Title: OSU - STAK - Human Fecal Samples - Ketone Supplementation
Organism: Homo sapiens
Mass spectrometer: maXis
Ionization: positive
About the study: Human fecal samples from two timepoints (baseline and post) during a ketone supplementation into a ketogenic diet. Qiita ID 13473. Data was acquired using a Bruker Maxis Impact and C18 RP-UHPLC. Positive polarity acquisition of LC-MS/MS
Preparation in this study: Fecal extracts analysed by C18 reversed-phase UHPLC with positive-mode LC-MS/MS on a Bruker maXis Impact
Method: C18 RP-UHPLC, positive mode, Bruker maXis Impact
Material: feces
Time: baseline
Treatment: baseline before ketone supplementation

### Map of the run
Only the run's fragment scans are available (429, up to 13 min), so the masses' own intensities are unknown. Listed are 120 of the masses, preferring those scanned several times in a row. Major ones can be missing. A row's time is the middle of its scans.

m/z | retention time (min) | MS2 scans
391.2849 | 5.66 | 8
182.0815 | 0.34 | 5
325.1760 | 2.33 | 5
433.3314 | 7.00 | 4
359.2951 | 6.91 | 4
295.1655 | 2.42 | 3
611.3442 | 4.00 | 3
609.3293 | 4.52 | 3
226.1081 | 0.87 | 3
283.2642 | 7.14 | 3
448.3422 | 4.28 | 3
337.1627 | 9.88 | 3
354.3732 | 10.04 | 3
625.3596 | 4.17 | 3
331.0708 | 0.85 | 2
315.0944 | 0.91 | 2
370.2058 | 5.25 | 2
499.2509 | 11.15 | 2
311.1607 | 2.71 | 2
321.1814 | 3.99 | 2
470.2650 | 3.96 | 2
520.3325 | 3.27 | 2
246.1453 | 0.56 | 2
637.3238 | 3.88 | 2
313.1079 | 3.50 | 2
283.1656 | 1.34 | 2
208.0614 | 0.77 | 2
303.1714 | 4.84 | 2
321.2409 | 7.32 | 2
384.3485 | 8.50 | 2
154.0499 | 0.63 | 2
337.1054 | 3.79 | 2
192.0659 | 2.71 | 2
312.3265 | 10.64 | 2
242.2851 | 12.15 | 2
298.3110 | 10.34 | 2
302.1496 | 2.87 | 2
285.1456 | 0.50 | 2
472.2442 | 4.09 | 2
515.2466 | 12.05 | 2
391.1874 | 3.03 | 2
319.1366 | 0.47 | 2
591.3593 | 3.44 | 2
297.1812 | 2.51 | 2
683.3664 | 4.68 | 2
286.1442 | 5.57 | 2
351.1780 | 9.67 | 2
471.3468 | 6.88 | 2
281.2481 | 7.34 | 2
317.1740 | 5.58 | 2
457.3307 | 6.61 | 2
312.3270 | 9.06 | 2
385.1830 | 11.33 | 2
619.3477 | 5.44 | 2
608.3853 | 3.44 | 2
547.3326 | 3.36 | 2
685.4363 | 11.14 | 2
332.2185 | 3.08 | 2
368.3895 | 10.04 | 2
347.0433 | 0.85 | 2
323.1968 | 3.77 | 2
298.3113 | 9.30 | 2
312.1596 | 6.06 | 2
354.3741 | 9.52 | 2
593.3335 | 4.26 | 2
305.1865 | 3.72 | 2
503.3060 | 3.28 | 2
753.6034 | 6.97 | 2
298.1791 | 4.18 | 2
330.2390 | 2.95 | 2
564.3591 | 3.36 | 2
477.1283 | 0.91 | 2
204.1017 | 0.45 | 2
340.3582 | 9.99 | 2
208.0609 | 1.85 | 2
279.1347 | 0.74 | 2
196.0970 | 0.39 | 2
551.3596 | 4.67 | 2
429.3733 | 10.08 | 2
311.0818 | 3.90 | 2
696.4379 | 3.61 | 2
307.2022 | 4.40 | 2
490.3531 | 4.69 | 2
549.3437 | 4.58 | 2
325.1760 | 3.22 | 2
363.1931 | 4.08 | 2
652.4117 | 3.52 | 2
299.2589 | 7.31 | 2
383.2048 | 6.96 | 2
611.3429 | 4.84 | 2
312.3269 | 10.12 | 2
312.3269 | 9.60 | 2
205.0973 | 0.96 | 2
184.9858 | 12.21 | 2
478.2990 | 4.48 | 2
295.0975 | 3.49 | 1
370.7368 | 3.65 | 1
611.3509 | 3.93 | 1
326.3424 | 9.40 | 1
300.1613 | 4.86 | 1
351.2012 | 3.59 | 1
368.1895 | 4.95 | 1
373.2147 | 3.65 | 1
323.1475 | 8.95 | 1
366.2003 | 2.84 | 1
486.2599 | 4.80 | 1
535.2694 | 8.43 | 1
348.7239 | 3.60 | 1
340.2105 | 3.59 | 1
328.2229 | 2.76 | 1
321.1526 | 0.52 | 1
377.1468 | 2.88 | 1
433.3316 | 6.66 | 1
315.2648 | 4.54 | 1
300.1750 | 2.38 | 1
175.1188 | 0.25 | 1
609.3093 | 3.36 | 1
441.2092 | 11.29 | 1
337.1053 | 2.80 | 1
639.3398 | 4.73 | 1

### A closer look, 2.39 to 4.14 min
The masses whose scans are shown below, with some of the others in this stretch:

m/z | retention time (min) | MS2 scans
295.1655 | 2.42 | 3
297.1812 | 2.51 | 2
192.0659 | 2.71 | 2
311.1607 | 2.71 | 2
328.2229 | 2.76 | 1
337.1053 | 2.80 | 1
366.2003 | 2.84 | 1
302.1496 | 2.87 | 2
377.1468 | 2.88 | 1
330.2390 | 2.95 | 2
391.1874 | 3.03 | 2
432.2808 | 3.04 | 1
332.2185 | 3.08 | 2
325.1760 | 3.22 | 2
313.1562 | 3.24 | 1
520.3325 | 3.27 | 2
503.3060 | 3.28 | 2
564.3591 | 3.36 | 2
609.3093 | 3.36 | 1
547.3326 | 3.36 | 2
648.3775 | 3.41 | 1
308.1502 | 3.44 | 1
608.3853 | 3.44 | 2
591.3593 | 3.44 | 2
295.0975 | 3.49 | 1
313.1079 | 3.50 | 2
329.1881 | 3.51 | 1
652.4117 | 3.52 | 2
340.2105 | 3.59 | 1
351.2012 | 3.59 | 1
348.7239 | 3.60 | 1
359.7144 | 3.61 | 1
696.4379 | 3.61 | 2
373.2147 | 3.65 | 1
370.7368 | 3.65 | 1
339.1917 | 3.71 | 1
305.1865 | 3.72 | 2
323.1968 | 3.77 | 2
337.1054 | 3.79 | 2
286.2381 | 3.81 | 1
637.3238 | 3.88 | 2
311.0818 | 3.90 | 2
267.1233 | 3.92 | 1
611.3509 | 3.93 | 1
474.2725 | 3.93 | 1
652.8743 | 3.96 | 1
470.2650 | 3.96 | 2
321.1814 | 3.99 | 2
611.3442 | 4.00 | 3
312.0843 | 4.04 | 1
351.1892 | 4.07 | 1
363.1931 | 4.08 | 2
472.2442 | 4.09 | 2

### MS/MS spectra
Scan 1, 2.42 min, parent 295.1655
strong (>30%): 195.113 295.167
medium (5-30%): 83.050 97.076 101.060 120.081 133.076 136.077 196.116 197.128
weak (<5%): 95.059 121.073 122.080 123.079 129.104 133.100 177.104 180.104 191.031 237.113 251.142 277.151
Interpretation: The ion is C15H23N2O4+. (p = 0.99).
Annotated peaks: 83.050 = C5H7O+; 97.076 = C5H9N2+ (C10H14O4 lost); 101.060 = C5H9O2+ (C10H14N2O2 lost); 120.081 = C8H10N+ (C7H13NO4 lost); 133.076 = C8H9N2+ (C7H14O4 lost); 195.113 = C10H15N2O2+ (C5H8O2 lost); 197.128 = C10H17N2O2+ (C5H6O2 lost); 237.113 = C13H17O4+ (C2H6N2 lost); 295.167 = precursor

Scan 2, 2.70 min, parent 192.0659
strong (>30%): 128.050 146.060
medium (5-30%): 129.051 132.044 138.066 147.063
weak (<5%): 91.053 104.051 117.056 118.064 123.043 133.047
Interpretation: C10H9NO3, seen as [M+H]+. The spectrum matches (2-oxo-2,3-dihydro-1H-indol-3-yl)acetic acid, O=C(O)CC1C(O)=Nc2ccccc21 (MSI level 2). Could also be 2-oxo-1,2,3,4-tetrahydroquinoline-4-carboxylic acid (O=C1CC(C(=O)O)c2ccccc2N1). Compound class: Organoheterocyclic compounds / Indoles and derivatives.
Annotated peaks: 91.053 = C7H7+ (C3H3NO3 lost); 118.064 = C8H8N+ (C2H2O3 lost); 128.050 = C9H6N+ (CH2O2 + H2O lost); 132.044 = C8H6NO+ (C2H4O2 lost); 146.060 = C9H8NO+ (CH2O2 lost)

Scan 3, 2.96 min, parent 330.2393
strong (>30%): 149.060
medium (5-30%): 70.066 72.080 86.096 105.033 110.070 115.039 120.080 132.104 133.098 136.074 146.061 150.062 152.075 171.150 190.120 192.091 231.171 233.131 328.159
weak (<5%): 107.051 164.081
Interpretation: Ion C16H32N3O4+, likely [M+H]+ of C16H31N3O4; structure open. (p = 0.91).
Annotated peaks: 70.066 = C4H8N+; 72.080 = C4H10N+; 86.096 = C5H12N+; 105.033 = C7H5O+; 115.039 = C5H7O3+; 120.080 = C8H10N+; 136.074 = C8H10NO+; 146.061 = C9H8NO+; 149.060 = C9H9O2+; 164.081 = C8H10N3O+; 231.171 = C11H23N2O3+ (C5H9NO lost)
Candidates for C16H31N3O4 [M+H]+, with the chance of each: 0.07 Val-Val-Ile, CCC(C)C(NC(=O)C(NC(=O)C(N)C(C)C)C(C)C)C(=O)O; 0.05 Val-Val-Leu, CC(C)CC(NC(=O)C(NC(=O)C(N)C(C)C)C(C)C)C(=O)O; 0.88 something else

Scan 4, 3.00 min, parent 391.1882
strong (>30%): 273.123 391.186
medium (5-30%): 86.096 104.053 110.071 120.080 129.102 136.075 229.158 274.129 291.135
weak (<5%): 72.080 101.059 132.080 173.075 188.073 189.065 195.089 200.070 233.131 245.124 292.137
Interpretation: By mass alone: 86.096 C5H12N+, 72.080 C4H10N+.

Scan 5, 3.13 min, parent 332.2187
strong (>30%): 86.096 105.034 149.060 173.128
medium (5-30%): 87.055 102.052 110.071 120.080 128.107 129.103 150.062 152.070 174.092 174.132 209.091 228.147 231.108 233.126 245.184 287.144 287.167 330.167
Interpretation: Ion C15H30N3O5+, likely [M+H]+ of C15H29N3O5; structure open. (p = 0.95).
Annotated peaks: 86.096 = C5H12N+; 87.055 = C3H7N2O+; 105.034 = C7H5O+; 110.071 = C5H8N3+; 120.080 = C8H10N+; 128.107 = C7H14NO+; 129.103 = C6H13N2O+; 149.060 = C9H9O2+; 152.070 = C8H10NO2+; 173.128 = C8H17N2O2+ (C7H13NO3 lost); 174.092 = C11H12NO+; 245.184 = C12H25N2O3+ (C3H5NO2 lost)
Candidates for C15H29N3O5 [M+H]+, with the chance of each: 0.15 Ser-Leu-Leu, CC(C)CC(NC(=O)C(CC(C)C)NC(=O)C(N)CO)C(=O)O; 0.05 Ser-Ile-Leu, CCC(C)C(NC(=O)C(N)CO)C(=O)NC(CC(C)C)C(=O)O; 0.04 Ser-Leu-Ile, CCC(C)C(NC(=O)C(CC(C)C)NC(=O)C(N)CO)C(=O)O; 0.04 Ser-Ile-Ile, CCC(C)C(NC(=O)C(NC(=O)C(N)CO)C(C)CC)C(=O)O; 0.72 something else

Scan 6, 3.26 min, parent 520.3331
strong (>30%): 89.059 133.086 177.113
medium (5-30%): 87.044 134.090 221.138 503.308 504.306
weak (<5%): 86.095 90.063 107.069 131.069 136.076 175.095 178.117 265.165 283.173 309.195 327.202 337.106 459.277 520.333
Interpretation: [M+NH4]+ of undecaethylene glycol (C22H46O12); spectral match. OCCOCCOCCOCCOCCOCCOCCOCCOCCOCCOCCO. Belongs to Organooxygen compounds.
Annotated peaks: 87.044 = C4H7O2+; 89.059 = C4H9O2+; 131.069 = C6H11O3+; 133.086 = C6H13O3+; 175.095 = C8H15O4+; 177.113 = C8H17O4+; 221.138 = C10H21O5+; 503.308 = C22H47O12+ (NH3 lost); 520.333 = precursor

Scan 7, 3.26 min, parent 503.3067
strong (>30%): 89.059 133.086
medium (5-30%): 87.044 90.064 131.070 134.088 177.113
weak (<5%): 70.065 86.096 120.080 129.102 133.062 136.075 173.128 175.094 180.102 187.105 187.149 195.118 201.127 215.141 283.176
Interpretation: Appears at about the same time as scan 6, and the two masses fit one molecule, C22H46O12, as [M+NH4]+ there and [M+H]+ here. Putatively undecaethylene glycol (C22H46O12, [M+H]+): OCCOCCOCCOCCOCCOCCOCCOCCOCCOCCOCCO. Compound class: Organooxygen compounds.
Annotated peaks: 87.044 = C4H7O2+; 89.059 = C4H9O2+; 131.070 = C6H11O3+; 133.086 = C6H13O3+; 177.113 = C8H17O4+; 283.176 = C12H27O7+

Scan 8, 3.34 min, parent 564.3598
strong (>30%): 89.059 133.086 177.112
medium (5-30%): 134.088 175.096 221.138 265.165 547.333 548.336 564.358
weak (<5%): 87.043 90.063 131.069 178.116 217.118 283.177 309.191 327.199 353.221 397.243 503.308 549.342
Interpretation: Level 2: dodecaethylene glycol | C24H50O13 | [M+NH4]+ | C(CO)OCCOCCOCCOCCOCCOCCOCCOCCOCCOCCOCCO.
Annotated peaks: 87.043 = C4H7O2+; 89.059 = C4H9O2+; 131.069 = C6H11O3+; 133.086 = C6H13O3+; 175.096 = C8H15O4+; 177.112 = C8H17O4+; 221.138 = C10H21O5+; 265.165 = C12H25O6+; 309.191 = C14H29O7+; 547.333 = C24H51O13+ (NH3 lost); 564.358 = precursor

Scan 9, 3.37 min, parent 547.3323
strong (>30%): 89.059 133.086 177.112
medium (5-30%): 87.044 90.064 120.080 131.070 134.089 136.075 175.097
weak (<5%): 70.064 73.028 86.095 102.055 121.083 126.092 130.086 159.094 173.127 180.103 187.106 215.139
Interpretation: Comes out with scan 8, and together they fit one molecule, C24H50O13, as [M+NH4]+ there and [M+H]+ here. Likely dodecaethylene glycol, OCCOCCOCCOCCOCCOCCOCCOCCOCCOCCOCCOCCO (C24H50O13, [M+H]+). (p = 0.79).
Annotated peaks: 87.044 = C4H7O2+; 89.059 = C4H9O2+; 131.070 = C6H11O3+; 133.086 = C6H13O3+; 175.097 = C8H15O4+; 177.112 = C8H17O4+
Candidates for C24H50O13 [M+H]+, with the chance of each: 0.79 dodecaethylene glycol, OCCOCCOCCOCCOCCOCCOCCOCCOCCOCCOCCOCCO; 0.21 something else

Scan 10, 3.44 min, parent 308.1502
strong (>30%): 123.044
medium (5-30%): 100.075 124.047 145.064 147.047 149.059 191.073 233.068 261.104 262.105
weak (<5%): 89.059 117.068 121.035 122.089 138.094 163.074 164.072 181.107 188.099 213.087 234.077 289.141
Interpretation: Tentative composition C16H22NO5+. A better scan would help confirm this. (p = 0.79).
Annotated peaks: 89.059 = C4H9O2+; 100.075 = C5H10NO+; 123.044 = C7H7O2+ (C9H15NO3 lost); 145.064 = C10H9O+ (C6H13NO4 lost); 149.059 = C9H9O2+ (C7H13NO3 lost)

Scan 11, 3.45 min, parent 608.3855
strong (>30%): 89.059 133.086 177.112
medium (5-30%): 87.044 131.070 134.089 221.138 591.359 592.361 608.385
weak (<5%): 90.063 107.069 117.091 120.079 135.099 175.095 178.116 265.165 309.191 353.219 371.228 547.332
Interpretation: C26H54O14, seen as [M+NH4]+. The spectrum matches HO-PEG13-OH, OCCOCCOCCOCCOCCOCCOCCOCCOCCOCCOCCOCCOCCO (MSI level 2).
Annotated peaks: 87.044 = C4H7O2+; 89.059 = C4H9O2+; 117.091 = C6H13O2+; 133.086 = C6H13O3+; 177.112 = C8H17O4+; 221.138 = C10H21O5+; 265.165 = C12H25O6+; 309.191 = C14H29O7+; 608.385 = precursor

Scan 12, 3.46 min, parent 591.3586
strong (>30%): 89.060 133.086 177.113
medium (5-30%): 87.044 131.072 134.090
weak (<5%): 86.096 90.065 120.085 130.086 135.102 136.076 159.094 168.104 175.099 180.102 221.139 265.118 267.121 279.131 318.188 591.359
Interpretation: Elutes with scan 11, and the two masses fit one molecule, C26H54O14, as [M+NH4]+ there and [M+H]+ here. Tentative: HO-PEG13-OH (C26H54O14, [M+H]+), OCCOCCOCCOCCOCCOCCOCCOCCOCCOCCOCCOCCOCCO, or a close isomer.
Annotated peaks: 87.044 = C4H7O2+; 89.060 = C4H9O2+; 133.086 = C6H13O3+; 135.102 = C6H15O3+; 177.113 = C8H17O4+; 221.139 = C10H21O5+; 591.359 = precursor

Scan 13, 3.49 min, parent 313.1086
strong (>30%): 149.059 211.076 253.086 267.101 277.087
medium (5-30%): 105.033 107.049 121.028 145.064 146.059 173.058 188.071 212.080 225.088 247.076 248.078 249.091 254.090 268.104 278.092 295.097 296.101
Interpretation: Ion C18H17O5+, likely [M+H]+ of C18H16O5; structure open. (p = 0.75).
Annotated peaks: 105.033 = C7H5O+; 107.049 = C7H7O+; 121.028 = C7H5O2+ (C11H12O3 lost); 145.064 = C10H9O+ (C8H8O4 lost); 149.059 = C9H9O2+ (C9H8O3 lost); 211.076 = C14H11O2+ (C4H6O3 lost); 247.076 = C17H11O2+; 249.091 = C17H13O2+ (CH2O2 + H2O lost); 253.086 = C16H13O3+ (C2H4O2 lost); 267.101 = C17H15O3+ (CH2O2 lost); 277.087 = C18H13O3+ (2 H2O lost); 295.097 = C18H15O4+ (H2O lost)

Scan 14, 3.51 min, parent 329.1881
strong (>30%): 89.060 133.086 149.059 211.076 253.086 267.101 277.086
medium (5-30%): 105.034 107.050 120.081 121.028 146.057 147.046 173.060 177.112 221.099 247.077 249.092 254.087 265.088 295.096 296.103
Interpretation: By mass alone: 120.081 C8H10N+, 107.050 C7H7O+, 89.060 C4H9O2+. Often a marker: 120.081 (phenylalanine immonium), 89.060 (polyethylene glycol unit); isomers are possible.

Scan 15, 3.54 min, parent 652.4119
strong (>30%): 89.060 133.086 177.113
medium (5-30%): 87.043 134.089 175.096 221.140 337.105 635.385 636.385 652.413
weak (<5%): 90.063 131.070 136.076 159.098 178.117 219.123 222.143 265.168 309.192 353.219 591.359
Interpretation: Level 3: C28H58O15 | [M+NH4]+ | HO-PEG14-OH or isomer | OCCOCCOCCOCCOCCOCCOCCOCCOCCOCCOCCOCCOCCOCCO.
Annotated peaks: 87.043 = C4H7O2+; 89.060 = C4H9O2+; 131.070 = C6H11O3+; 133.086 = C6H13O3+; 175.096 = C8H15O4+; 177.113 = C8H17O4+; 309.192 = C14H29O7+; 652.413 = precursor

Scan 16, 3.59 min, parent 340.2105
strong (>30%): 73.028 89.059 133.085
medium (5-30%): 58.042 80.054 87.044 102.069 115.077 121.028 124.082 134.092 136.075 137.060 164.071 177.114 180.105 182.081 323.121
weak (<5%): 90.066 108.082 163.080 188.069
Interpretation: By mass alone: 89.059 C4H9O2+, 87.044 C4H7O2+, 73.028 C3H5O2+. Often a marker: 89.059 (polyethylene glycol unit); isomers are possible. Ranked ion formulas (unconfirmed): C18H30NO5+ 0.14.

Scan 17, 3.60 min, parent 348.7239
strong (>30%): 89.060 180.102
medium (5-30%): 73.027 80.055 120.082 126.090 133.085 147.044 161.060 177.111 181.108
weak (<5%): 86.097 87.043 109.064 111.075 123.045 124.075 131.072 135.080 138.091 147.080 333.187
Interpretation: By mass alone: 120.082 C8H10N+, 89.060 C4H9O2+. Often a marker: 89.060 (polyethylene glycol unit); isomers are possible.

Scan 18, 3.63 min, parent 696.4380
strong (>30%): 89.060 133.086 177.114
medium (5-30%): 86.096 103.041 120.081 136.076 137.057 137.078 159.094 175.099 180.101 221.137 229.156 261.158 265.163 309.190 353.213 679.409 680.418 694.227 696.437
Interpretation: The ion is C30H66NO16+. (p = 0.99).
Annotated peaks: 89.060 = C4H9O2+; 133.086 = C6H13O3+; 175.099 = C11H13NO+•; 177.114 = C11H15NO+•; 180.101 = C10H14NO2+; 221.137 = C10H21O5+; 265.163 = C12H25O6+; 309.190 = C14H29O7+; 679.409 = C30H63O16+ (NH3 lost); 696.437 = precursor

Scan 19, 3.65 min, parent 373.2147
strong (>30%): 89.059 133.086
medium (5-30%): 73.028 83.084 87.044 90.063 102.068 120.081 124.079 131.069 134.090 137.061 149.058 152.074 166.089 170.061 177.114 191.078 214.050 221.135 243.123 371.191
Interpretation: Likely magnesium adduct ion: MgC17H35NO4S+. (p = 0.54)

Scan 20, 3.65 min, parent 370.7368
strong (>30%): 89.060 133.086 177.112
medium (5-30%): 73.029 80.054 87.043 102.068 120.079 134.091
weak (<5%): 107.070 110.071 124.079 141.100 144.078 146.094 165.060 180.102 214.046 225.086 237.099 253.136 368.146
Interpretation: By mass alone: 89.060 C4H9O2+, 87.043 C4H7O2+, 73.029 C3H5O2+. Often a marker: 89.060 (polyethylene glycol unit); isomers are possible.

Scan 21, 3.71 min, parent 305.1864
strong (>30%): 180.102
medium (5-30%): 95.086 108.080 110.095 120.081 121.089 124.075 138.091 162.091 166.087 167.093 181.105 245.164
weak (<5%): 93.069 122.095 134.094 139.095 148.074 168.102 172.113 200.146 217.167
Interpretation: The ion is C17H25N2O3+. (p = 0.98).
Annotated peaks: 95.086 = C7H11+; 108.080 = C7H10N+ (C10H15NO3 lost); 120.081 = C8H10N+ (C9H15NO3 lost); 124.075 = C7H10NO+ (C10H15NO2 lost); 138.091 = C8H12NO+ (C9H13NO2 lost); 162.091 = C10H12NO+ (C7H13NO2 lost); 166.087 = C9H12NO2+ (C8H13NO lost); 180.102 = C10H14NO2+ (C7H11NO lost); 245.164 = C15H21N2O+ (C2H4O2 lost)

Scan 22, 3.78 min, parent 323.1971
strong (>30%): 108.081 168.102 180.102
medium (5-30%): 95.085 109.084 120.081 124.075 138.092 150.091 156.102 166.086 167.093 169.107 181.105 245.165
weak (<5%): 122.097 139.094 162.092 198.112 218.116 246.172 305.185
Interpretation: Tentative composition C17H27N2O4+. (p = 0.64).
Annotated peaks: 95.085 = C7H11+; 108.081 = C7H10N+; 120.081 = C8H10N+; 124.075 = C7H10NO+ (C10H17NO3 lost); 138.092 = C8H12NO+ (C9H15NO3 lost); 150.091 = C9H12NO+ (C8H15NO3 lost); 156.102 = C8H14NO2+ (C9H13NO2 lost); 162.092 = C10H12NO+ (C7H15NO3 lost); 166.086 = C9H12NO2+ (C8H15NO2 lost); 168.102 = C9H14NO2+ (C8H13NO2 lost); 180.102 = C10H14NO2+ (C7H13NO2 lost); 218.116 = C13H16NO2+ (C4H11NO2 lost); 245.165 = C15H21N2O+ (C2H6O3 lost)

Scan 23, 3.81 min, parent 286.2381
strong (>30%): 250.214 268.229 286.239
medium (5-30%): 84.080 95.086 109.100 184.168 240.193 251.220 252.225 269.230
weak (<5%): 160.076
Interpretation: Tentative composition C16H32NO3+. The call may need more than this one scan.

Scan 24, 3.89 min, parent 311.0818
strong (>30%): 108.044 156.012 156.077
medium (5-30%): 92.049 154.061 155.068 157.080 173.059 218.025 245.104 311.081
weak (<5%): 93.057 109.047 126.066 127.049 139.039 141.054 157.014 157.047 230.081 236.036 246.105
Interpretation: The ion is C12H15N4O4S+. (p = 1.00).
Annotated peaks: 92.049 = C6H6N+; 108.044 = C6H6NO+; 154.061 = C6H8N3O2+ (C6H7NO2S lost); 156.012 = C6H6NO2S+ (C6H9N3O2 lost); 156.077 = C6H10N3O2+ (C6H5NO2S lost); 245.104 = C12H13N4O2+ (H2O2S lost); 311.081 = precursor

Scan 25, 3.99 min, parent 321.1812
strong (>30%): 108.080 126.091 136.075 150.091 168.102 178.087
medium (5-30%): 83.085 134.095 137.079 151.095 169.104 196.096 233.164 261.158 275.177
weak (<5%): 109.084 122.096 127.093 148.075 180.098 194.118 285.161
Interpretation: Ion C17H25N2O4+, likely [M+H]+ of C17H24N2O4; structure open. (p = 0.90).
Annotated peaks: 83.085 = C6H11+; 108.080 = C7H10N+; 122.096 = C8H12N+ (C9H13NO4 lost); 126.091 = C7H12NO+ (C10H13NO3 lost); 134.095 = C9H12N+ (C8H13NO4 lost); 136.075 = C8H10NO+ (C9H15NO3 lost); 150.091 = C9H12NO+ (C8H13NO3 lost); 168.102 = C9H14NO2+ (C8H11NO2 lost); 178.087 = C10H12NO2+ (C7H13NO2 lost); 196.096 = C10H14NO3+ (C7H11NO lost); 233.164 = C14H21N2O+ (C3H4O3 lost); 261.158 = C15H21N2O2+ (C2H4O2 lost); 275.177 = C16H23N2O2+ (CH2O2 lost)

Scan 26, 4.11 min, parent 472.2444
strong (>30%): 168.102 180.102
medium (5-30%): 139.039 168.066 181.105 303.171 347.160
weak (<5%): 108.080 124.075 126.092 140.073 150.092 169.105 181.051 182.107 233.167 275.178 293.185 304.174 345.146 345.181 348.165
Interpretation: Ranked ion formulas (unconfirmed): C25H34N3O6+ 0.19.

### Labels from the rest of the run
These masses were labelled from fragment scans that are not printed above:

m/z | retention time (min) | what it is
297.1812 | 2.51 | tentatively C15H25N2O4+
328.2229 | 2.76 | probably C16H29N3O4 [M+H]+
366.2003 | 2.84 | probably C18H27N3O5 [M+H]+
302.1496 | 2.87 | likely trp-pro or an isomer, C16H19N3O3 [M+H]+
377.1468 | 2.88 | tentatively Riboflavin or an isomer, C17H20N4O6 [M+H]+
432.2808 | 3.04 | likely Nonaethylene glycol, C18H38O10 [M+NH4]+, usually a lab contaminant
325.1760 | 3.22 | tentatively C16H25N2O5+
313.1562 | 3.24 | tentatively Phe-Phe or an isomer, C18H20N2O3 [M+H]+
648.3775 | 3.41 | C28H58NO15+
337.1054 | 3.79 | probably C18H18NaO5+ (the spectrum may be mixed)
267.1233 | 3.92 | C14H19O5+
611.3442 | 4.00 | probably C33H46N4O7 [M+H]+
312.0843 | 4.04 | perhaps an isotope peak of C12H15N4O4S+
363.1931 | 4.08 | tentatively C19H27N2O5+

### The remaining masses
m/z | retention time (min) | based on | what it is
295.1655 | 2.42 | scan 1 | C15H23N2O4+
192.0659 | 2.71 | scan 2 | putatively (2-oxo-2,3-dihydro-1H-indol-3-yl)acetic acid or an isomer, C10H9NO3 [M+H]+
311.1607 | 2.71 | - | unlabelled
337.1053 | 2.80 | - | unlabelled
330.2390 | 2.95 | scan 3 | probably C16H31N3O4 [M+H]+
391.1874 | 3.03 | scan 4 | unlabelled
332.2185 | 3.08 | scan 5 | probably C15H29N3O5 [M+H]+
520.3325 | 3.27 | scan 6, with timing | probably [M+NH4]+ of the molecule that gives 503.3060 (putatively undecaethylene glycol), usually a lab contaminant
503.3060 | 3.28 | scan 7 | putatively undecaethylene glycol, C22H46O12 [M+H]+, usually a lab contaminant
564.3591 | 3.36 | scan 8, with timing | probably [M+NH4]+ of the molecule that gives 547.3326 (likely dodecaethylene glycol), usually a lab contaminant
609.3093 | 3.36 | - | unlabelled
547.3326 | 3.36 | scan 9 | likely dodecaethylene glycol, C24H50O13 [M+H]+, usually a lab contaminant
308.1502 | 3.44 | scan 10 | tentatively C16H22NO5+
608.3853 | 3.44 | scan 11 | putatively HO-PEG13-OH, C26H54O14 [M+NH4]+, usually a lab contaminant
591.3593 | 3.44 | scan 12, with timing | probably [M+H]+ of the molecule that gives 608.3853 (putatively HO-PEG13-OH), usually a lab contaminant
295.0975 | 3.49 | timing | probably [M+H-H2O]+ of the molecule that gives 313.1079 (C18H16O5)
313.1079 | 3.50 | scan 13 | probably C18H16O5 [M+H]+
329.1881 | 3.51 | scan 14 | unlabelled
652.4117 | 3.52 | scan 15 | tentatively HO-PEG14-OH or an isomer, C28H58O15 [M+NH4]+, usually a lab contaminant
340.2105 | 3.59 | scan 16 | unlabelled
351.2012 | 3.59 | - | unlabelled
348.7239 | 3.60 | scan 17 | unlabelled
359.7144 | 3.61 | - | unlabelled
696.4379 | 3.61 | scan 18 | C30H66NO16+, in a PEG-type series, so probably a contaminant
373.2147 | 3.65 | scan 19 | probably a magnesium adduct ion
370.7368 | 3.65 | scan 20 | unlabelled
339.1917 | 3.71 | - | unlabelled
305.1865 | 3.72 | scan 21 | C17H25N2O3+
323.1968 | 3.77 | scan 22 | tentatively C17H27N2O4+
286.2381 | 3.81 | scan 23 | tentatively C16H32NO3+
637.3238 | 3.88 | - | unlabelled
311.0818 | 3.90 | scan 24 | C12H15N4O4S+
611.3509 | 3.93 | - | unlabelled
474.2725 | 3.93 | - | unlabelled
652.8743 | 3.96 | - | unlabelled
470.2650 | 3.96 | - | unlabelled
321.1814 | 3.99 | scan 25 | probably C17H24N2O4 [M+H]+
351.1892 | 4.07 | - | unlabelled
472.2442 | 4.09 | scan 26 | unlabelled

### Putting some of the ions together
- At 3.28 min, 2 masses probably come from one molecule, putatively undecaethylene glycol (C22H46O12), usually a lab contaminant: 503.3060 [M+H]+ and 520.3325 [M+NH4]+.
- At 3.36 min, 2 masses probably come from one molecule, likely dodecaethylene glycol (C24H50O13), usually a lab contaminant: 547.3326 [M+H]+ and 564.3591 [M+NH4]+.
- At 3.44 min, 2 masses probably come from one molecule, putatively HO-PEG13-OH (C26H54O14), usually a lab contaminant: 608.3853 [M+NH4]+ and 591.3593 [M+H]+.
- At 3.50 min, 2 masses probably come from one molecule, C18H16O5: 313.1079 [M+H]+ and 295.0975 [M+H-H2O]+.